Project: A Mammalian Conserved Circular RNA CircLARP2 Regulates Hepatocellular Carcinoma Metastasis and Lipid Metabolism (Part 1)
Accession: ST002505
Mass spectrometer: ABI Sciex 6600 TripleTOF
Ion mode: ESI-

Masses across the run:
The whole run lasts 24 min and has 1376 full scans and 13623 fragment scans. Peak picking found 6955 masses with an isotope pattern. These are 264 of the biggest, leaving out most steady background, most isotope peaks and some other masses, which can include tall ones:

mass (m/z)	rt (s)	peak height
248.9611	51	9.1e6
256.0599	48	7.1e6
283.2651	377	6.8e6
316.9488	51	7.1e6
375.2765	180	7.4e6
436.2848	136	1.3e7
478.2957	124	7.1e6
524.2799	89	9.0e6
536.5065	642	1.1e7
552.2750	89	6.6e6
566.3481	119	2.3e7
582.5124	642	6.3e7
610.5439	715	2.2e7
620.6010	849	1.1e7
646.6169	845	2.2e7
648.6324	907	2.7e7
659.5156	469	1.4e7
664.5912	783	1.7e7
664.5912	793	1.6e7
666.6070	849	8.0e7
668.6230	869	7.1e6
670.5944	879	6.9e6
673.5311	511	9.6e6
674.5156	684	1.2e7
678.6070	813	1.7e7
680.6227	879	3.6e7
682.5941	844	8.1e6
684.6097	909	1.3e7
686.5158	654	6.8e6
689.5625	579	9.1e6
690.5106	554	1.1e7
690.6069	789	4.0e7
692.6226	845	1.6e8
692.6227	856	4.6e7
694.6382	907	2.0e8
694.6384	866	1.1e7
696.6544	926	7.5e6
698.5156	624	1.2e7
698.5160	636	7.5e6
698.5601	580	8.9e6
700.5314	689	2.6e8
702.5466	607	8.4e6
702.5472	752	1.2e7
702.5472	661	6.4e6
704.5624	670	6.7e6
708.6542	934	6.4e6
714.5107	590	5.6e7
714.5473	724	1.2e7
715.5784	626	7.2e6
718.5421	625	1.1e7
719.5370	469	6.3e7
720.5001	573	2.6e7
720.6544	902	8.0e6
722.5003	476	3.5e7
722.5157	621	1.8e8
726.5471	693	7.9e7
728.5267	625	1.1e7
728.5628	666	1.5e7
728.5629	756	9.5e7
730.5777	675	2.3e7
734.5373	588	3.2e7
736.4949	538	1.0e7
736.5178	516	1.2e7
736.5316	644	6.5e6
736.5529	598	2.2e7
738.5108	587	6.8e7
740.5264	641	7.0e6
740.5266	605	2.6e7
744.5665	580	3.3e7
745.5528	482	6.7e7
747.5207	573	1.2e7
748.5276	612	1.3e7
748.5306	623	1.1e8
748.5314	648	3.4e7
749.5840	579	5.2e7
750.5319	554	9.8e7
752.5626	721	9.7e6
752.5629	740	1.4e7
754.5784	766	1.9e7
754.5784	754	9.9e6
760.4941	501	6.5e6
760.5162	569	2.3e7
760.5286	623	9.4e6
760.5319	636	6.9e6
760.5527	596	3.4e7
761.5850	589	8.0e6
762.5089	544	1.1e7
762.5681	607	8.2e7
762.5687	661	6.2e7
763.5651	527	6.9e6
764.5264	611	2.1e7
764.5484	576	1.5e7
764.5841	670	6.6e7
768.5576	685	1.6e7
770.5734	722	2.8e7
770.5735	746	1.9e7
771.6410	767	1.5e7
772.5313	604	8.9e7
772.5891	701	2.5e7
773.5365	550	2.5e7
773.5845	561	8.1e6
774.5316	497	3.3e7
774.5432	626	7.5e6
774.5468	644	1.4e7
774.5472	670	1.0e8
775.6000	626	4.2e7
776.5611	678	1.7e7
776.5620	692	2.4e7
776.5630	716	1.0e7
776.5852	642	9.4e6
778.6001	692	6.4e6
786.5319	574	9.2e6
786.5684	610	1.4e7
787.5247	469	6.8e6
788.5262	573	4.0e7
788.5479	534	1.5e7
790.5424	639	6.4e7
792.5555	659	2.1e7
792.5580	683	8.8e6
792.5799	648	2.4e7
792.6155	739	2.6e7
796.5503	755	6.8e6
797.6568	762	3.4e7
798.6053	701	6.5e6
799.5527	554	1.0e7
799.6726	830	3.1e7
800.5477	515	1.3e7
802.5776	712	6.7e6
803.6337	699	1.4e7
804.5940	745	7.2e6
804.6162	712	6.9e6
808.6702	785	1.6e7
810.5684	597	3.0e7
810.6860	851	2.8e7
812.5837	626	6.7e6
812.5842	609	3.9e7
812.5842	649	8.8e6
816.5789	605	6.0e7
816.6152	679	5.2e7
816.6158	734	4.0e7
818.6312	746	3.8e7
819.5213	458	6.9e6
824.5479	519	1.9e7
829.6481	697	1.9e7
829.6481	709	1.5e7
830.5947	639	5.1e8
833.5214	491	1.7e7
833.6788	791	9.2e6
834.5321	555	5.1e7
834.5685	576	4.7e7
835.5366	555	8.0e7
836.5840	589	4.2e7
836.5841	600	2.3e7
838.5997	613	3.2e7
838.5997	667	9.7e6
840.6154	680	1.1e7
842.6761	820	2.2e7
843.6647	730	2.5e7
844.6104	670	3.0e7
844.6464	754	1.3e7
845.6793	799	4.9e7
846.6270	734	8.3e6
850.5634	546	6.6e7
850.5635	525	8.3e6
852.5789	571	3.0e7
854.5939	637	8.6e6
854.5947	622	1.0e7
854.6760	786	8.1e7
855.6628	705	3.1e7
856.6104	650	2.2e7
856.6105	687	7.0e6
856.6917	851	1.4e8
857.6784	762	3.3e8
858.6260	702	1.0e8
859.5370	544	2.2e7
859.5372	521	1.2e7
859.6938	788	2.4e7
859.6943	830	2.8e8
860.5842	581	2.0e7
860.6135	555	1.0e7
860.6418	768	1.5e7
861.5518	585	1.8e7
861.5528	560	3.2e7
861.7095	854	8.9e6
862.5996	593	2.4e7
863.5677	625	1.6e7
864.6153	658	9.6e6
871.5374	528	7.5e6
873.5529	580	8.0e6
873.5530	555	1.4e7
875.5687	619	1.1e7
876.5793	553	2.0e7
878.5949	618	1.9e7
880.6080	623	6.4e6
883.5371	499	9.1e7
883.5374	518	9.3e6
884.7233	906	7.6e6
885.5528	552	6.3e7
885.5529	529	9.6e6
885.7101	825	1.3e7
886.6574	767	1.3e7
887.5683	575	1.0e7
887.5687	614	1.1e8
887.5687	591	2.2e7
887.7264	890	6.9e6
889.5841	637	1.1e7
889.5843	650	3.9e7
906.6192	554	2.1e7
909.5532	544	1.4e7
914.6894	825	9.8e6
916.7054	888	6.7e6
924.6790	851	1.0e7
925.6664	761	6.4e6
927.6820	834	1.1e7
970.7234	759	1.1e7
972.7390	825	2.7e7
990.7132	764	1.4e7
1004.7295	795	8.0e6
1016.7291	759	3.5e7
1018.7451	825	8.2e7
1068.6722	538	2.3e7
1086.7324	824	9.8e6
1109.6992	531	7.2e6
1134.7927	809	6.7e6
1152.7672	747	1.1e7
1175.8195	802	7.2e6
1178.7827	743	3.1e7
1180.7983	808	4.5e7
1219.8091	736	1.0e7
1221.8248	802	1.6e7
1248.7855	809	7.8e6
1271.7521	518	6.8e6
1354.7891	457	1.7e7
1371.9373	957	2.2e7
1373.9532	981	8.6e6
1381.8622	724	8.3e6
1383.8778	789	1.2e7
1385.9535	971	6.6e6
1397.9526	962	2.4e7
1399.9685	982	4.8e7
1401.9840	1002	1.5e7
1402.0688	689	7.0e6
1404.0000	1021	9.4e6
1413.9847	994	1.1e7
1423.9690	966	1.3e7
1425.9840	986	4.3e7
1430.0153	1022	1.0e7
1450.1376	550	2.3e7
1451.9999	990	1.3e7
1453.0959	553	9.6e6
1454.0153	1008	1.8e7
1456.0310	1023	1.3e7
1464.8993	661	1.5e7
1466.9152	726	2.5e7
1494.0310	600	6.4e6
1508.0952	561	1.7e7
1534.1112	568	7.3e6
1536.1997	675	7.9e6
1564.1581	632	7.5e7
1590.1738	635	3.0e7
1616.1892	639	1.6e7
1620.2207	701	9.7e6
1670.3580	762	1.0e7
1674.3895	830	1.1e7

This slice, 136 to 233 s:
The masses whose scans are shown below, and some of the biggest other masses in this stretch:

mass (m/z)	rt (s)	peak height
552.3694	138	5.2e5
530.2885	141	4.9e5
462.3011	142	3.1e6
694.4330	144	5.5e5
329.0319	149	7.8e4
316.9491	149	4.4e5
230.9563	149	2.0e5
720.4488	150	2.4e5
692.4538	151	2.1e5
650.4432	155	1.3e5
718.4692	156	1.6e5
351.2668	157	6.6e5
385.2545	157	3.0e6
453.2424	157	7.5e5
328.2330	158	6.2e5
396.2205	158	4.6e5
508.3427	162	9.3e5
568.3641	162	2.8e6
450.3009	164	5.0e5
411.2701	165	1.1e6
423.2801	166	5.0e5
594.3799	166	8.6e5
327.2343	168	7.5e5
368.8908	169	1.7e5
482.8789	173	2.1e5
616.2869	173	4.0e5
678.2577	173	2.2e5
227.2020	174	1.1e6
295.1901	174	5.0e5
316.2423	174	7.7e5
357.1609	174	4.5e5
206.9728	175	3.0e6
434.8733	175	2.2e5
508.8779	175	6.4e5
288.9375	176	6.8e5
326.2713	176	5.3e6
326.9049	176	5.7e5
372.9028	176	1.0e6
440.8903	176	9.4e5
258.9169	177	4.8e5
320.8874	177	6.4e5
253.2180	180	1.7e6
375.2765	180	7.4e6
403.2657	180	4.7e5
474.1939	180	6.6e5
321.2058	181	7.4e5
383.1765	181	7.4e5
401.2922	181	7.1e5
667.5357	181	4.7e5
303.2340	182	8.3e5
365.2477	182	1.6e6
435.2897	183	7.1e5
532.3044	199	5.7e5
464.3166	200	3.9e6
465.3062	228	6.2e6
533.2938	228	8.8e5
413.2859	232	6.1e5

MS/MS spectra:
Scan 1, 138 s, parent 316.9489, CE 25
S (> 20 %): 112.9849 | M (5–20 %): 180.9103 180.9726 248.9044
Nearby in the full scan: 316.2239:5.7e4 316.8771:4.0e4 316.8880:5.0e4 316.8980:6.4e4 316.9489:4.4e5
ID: Reads as inorganic or metal-containing ion. Estimated probability 0.80.

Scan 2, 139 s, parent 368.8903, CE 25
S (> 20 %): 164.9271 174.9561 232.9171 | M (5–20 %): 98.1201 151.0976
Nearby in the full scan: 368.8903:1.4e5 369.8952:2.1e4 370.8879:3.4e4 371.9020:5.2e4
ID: Reads as inorganic or metal-containing ion. Estimated probability 0.80.

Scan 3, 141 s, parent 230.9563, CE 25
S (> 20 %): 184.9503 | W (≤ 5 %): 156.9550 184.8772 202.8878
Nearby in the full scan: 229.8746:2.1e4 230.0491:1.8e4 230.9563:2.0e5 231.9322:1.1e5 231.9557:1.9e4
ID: Reads as inorganic or metal-containing ion. Estimated probability 0.80.

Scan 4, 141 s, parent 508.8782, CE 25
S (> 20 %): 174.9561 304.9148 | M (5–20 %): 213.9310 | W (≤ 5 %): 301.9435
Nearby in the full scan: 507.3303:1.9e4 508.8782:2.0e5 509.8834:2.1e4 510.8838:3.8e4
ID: Reads as inorganic or metal-containing ion. This scan alone may not settle the call. Estimated probability 0.78.

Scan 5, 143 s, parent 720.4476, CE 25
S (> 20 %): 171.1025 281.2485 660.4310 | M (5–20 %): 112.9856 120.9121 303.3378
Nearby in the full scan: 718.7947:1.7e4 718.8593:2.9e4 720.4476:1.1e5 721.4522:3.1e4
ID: Best ion formula, uncertain: C36H67NO11P-.
Peak formulas, by exact mass: m/z 281.2485 C18H33O2- | m/z 171.1025 C9H15O3-

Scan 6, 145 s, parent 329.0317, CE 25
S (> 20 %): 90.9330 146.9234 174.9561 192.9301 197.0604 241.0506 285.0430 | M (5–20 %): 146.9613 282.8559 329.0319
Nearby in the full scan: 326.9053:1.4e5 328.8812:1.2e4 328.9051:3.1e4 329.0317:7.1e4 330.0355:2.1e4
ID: Best ion formula, uncertain: C16H9O8-. This spectrum alone may not be enough to confirm it.

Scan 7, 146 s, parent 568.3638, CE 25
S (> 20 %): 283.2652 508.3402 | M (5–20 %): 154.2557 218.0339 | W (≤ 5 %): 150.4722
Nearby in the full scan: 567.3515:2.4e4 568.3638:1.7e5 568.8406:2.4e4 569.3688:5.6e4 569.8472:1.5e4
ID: Tentatively the lipid LPC 18:0 (C26H54NO7P, [M+HCOO]-). Estimated probability 0.54.
Peak formulas, by exact mass: m/z 283.2652 C18H35O2-

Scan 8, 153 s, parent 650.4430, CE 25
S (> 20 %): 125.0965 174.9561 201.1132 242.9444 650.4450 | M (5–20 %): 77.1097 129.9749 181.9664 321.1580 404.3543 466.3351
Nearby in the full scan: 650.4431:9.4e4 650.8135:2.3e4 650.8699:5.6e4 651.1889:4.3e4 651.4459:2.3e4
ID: Best ion formula, uncertain: C33H65NO9P-.

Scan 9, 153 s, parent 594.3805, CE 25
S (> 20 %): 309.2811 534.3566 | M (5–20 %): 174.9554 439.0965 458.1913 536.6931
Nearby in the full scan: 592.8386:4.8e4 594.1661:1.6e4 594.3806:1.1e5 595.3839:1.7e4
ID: Fragments are those of a lysophosphatidylcholine. Mass fits LPC 20:1, C28H56NO7P, as [M+HCOO]-.
Peak formulas, by exact mass: m/z 534.3566 C27H53NO7P- (C2H4O2 lost) | m/z 309.2811 C20H37O2-

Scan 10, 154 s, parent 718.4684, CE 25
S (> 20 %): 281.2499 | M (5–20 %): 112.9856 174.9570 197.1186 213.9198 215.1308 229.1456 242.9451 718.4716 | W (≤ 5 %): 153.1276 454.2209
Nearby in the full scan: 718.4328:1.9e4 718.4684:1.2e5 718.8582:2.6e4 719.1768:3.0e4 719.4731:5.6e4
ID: Best ion formula, uncertain: C37H69NO10P-.
Peak formulas, by exact mass: m/z 718.4716 precursor | m/z 281.2499 C18H33O2- | m/z 229.1456 C12H21O4- | m/z 197.1186 C11H17O3-

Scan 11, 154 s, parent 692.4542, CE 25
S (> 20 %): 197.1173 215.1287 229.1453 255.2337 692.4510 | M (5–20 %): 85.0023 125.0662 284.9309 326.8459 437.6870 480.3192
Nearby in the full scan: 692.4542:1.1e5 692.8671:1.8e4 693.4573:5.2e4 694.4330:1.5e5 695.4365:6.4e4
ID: Probably PC 27:1;O2, C35H68NO10P, as [M-H]-. Estimated probability 0.70.
Peak formulas, by exact mass: m/z 692.4510 precursor | m/z 255.2337 C16H31O2- | m/z 229.1453 C12H21O4- | m/z 215.1287 C11H19O4-

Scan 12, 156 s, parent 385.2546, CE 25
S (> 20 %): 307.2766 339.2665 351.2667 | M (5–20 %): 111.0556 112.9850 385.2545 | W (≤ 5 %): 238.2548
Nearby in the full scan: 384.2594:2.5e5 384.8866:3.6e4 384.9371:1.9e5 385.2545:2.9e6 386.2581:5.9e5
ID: The ion is C20H37N2O3S-. Estimated probability 0.97. Likely class: Carboxylic acids and derivatives.
Peak formulas, by exact mass: m/z 385.2545 precursor | m/z 351.2667 C20H35N2O3- (H2S lost) | m/z 339.2665 C19H35N2O3- (CH2S lost) | m/z 307.2766 C19H35N2O- (CH2O2S lost) | m/z 238.2548 C16H32N-

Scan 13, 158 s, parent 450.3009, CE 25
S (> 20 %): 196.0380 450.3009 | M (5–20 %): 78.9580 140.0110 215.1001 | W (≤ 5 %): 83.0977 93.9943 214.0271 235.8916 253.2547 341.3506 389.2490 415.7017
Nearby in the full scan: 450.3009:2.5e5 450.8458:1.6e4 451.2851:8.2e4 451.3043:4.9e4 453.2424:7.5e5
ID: The ion is C22H45NO6P-. Estimated probability 1.00. Likely class: Glycerophospholipids.
Peak formulas, by exact mass: m/z 450.3009 precursor | m/z 253.2547 C17H33O- | m/z 196.0380 C5H11NO5P- | m/z 93.9943 C4NO2-

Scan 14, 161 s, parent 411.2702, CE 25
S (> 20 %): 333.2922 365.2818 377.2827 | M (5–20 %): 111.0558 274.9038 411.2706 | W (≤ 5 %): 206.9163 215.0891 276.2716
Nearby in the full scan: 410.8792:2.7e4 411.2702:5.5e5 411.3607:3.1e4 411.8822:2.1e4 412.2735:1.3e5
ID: Likely formula C22H40N2O3S ([M-H]-, ion C22H39N2O3S-). Estimated probability 0.91.
Peak formulas, by exact mass: m/z 411.2706 precursor | m/z 377.2827 C22H37N2O3- (H2S lost) | m/z 365.2818 C21H37N2O3- (CH2S lost) | m/z 333.2922 C21H37N2O- (CH2O2S lost) | m/z 111.0558 C5H7N2O-

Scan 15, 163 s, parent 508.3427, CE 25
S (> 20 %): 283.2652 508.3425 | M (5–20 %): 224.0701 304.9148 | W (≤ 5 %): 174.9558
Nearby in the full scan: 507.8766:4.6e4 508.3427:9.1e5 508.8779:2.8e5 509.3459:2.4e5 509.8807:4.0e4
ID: The ion is C25H51NO7P-. Estimated probability 1.00. Likely class: Glycerophospholipids.
Peak formulas, by exact mass: m/z 508.3425 precursor | m/z 283.2652 C18H35O2- | m/z 224.0701 C7H15NO5P-

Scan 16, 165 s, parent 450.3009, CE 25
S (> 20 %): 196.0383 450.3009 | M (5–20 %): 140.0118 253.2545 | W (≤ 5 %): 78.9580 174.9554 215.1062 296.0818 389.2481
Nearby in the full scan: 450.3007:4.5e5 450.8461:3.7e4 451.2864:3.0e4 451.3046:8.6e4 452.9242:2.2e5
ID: The ion is C22H45NO6P-. Estimated probability 1.00. Likely class: Glycerophospholipids.
Peak formulas, by exact mass: m/z 450.3009 precursor | m/z 389.2481 C20H38O5P- (C2H7NO lost) | m/z 253.2545 C17H33O- | m/z 215.1062 C7H20O5P- | m/z 196.0383 C5H11NO5P- | m/z 140.0118 C2H7NO4P-

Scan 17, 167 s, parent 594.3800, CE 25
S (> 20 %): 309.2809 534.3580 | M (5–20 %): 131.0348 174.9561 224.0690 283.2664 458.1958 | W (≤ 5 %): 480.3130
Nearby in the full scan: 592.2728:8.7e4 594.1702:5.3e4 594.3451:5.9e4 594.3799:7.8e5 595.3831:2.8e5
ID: Fragments are those of a lysophosphatidylcholine. Mass fits LPC 20:1, C28H56NO7P, as [M+HCOO]-. The chain is known only by its carbons and double bonds.
Peak formulas, by exact mass: m/z 534.3580 C27H53NO7P- (C2H4O2 lost) | m/z 309.2809 C20H37O2- | m/z 131.0348 C5H7O4-

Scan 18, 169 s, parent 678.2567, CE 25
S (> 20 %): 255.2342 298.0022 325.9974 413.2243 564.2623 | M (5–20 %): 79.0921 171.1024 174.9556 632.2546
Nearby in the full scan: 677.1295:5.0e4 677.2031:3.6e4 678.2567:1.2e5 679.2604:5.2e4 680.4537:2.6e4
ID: Level 4: C29H36F3N9O5P-.
Peak formulas, by exact mass: m/z 255.2342 C16H31O2- | m/z 174.9556 C3N2O5P-

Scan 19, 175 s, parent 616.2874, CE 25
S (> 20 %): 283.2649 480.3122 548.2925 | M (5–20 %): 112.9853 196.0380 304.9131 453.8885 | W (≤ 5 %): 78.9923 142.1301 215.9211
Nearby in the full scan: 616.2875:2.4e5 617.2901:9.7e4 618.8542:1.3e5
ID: Formula candidates: C35H42N3O5S- 0.28.

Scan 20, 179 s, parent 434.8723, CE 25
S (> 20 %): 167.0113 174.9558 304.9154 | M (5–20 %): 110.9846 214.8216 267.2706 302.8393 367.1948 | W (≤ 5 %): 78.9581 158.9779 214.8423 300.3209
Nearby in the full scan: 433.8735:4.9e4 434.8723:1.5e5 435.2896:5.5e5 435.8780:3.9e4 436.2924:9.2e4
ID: Reads as inorganic or metal-containing ion. Estimated probability 0.80. The spectrum may be mixed.

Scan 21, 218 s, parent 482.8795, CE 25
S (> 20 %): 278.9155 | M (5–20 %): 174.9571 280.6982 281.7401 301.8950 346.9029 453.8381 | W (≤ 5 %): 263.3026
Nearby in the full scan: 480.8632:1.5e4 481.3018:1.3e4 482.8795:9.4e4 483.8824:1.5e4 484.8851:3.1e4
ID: Reads as inorganic or metal-containing ion. Estimated probability 0.80.

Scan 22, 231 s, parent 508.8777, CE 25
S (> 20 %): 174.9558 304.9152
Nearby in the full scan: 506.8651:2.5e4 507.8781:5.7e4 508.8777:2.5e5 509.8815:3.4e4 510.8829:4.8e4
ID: Reads as inorganic or metal-containing ion. Estimated probability 0.80.

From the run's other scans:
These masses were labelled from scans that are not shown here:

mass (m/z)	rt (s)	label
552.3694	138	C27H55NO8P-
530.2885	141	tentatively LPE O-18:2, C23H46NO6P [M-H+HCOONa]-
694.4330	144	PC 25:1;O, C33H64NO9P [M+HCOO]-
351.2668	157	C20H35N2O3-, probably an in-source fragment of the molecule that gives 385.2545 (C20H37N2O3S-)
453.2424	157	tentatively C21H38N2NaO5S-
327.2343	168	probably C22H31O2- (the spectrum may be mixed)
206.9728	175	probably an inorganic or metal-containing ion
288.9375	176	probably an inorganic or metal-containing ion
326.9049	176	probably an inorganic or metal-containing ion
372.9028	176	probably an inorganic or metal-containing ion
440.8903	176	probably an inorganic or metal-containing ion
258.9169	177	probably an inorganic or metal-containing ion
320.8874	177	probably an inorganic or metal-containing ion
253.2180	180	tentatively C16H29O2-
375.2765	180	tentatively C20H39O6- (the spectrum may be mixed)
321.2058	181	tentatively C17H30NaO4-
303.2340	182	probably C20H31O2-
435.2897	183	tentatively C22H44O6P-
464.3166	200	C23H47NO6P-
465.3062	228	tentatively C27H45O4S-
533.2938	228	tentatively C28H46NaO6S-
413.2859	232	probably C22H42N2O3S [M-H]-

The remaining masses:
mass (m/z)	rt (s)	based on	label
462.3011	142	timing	probably [M-H]- of the molecule that gives 530.2885 (tentatively LPE O-18:2)
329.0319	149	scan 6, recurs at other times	tentatively C16H9O8- (perhaps background, or a peak's tail)
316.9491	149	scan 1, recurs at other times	probably an inorganic or metal-containing ion (perhaps background, or a peak's tail)
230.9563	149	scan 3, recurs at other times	probably an inorganic or metal-containing ion (perhaps background, or a peak's tail)
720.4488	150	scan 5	tentatively C36H67NO11P-
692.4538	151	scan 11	likely PC 27:1;O2, C35H68NO10P [M-H]-
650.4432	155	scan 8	tentatively C33H65NO9P-
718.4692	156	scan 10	tentatively C37H69NO10P-
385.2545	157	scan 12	C20H37N2O3S-
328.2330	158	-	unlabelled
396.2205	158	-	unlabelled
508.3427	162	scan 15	C25H51NO7P-
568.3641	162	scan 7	tentatively LPC 18:0, C26H54NO7P [M+HCOO]-
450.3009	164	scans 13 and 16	C22H45NO6P-
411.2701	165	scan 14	probably C22H40N2O3S [M-H]-
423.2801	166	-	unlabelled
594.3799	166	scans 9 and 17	LPC 20:1, C28H56NO7P [M+HCOO]-
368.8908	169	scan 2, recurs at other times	probably an inorganic or metal-containing ion (perhaps background, or a peak's tail)
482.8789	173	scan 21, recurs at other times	probably an inorganic or metal-containing ion (perhaps background, or a peak's tail)
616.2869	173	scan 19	unlabelled
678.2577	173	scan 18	C29H36F3N9O5P-
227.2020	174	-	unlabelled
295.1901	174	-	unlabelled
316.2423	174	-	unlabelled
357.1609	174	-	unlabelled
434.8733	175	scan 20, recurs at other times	probably an inorganic or metal-containing ion (perhaps background, or a peak's tail)
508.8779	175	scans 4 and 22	probably an inorganic or metal-containing ion
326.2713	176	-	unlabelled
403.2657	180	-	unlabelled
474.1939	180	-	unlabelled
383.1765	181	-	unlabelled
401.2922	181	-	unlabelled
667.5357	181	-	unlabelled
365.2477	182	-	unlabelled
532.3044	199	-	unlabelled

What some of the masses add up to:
- At 141 s, 2 masses probably come from one molecule, tentatively LPE O-18:2 (C23H46NO6P): 530.2885 [M-H+HCOONa]- and 462.3011 [M-H]-.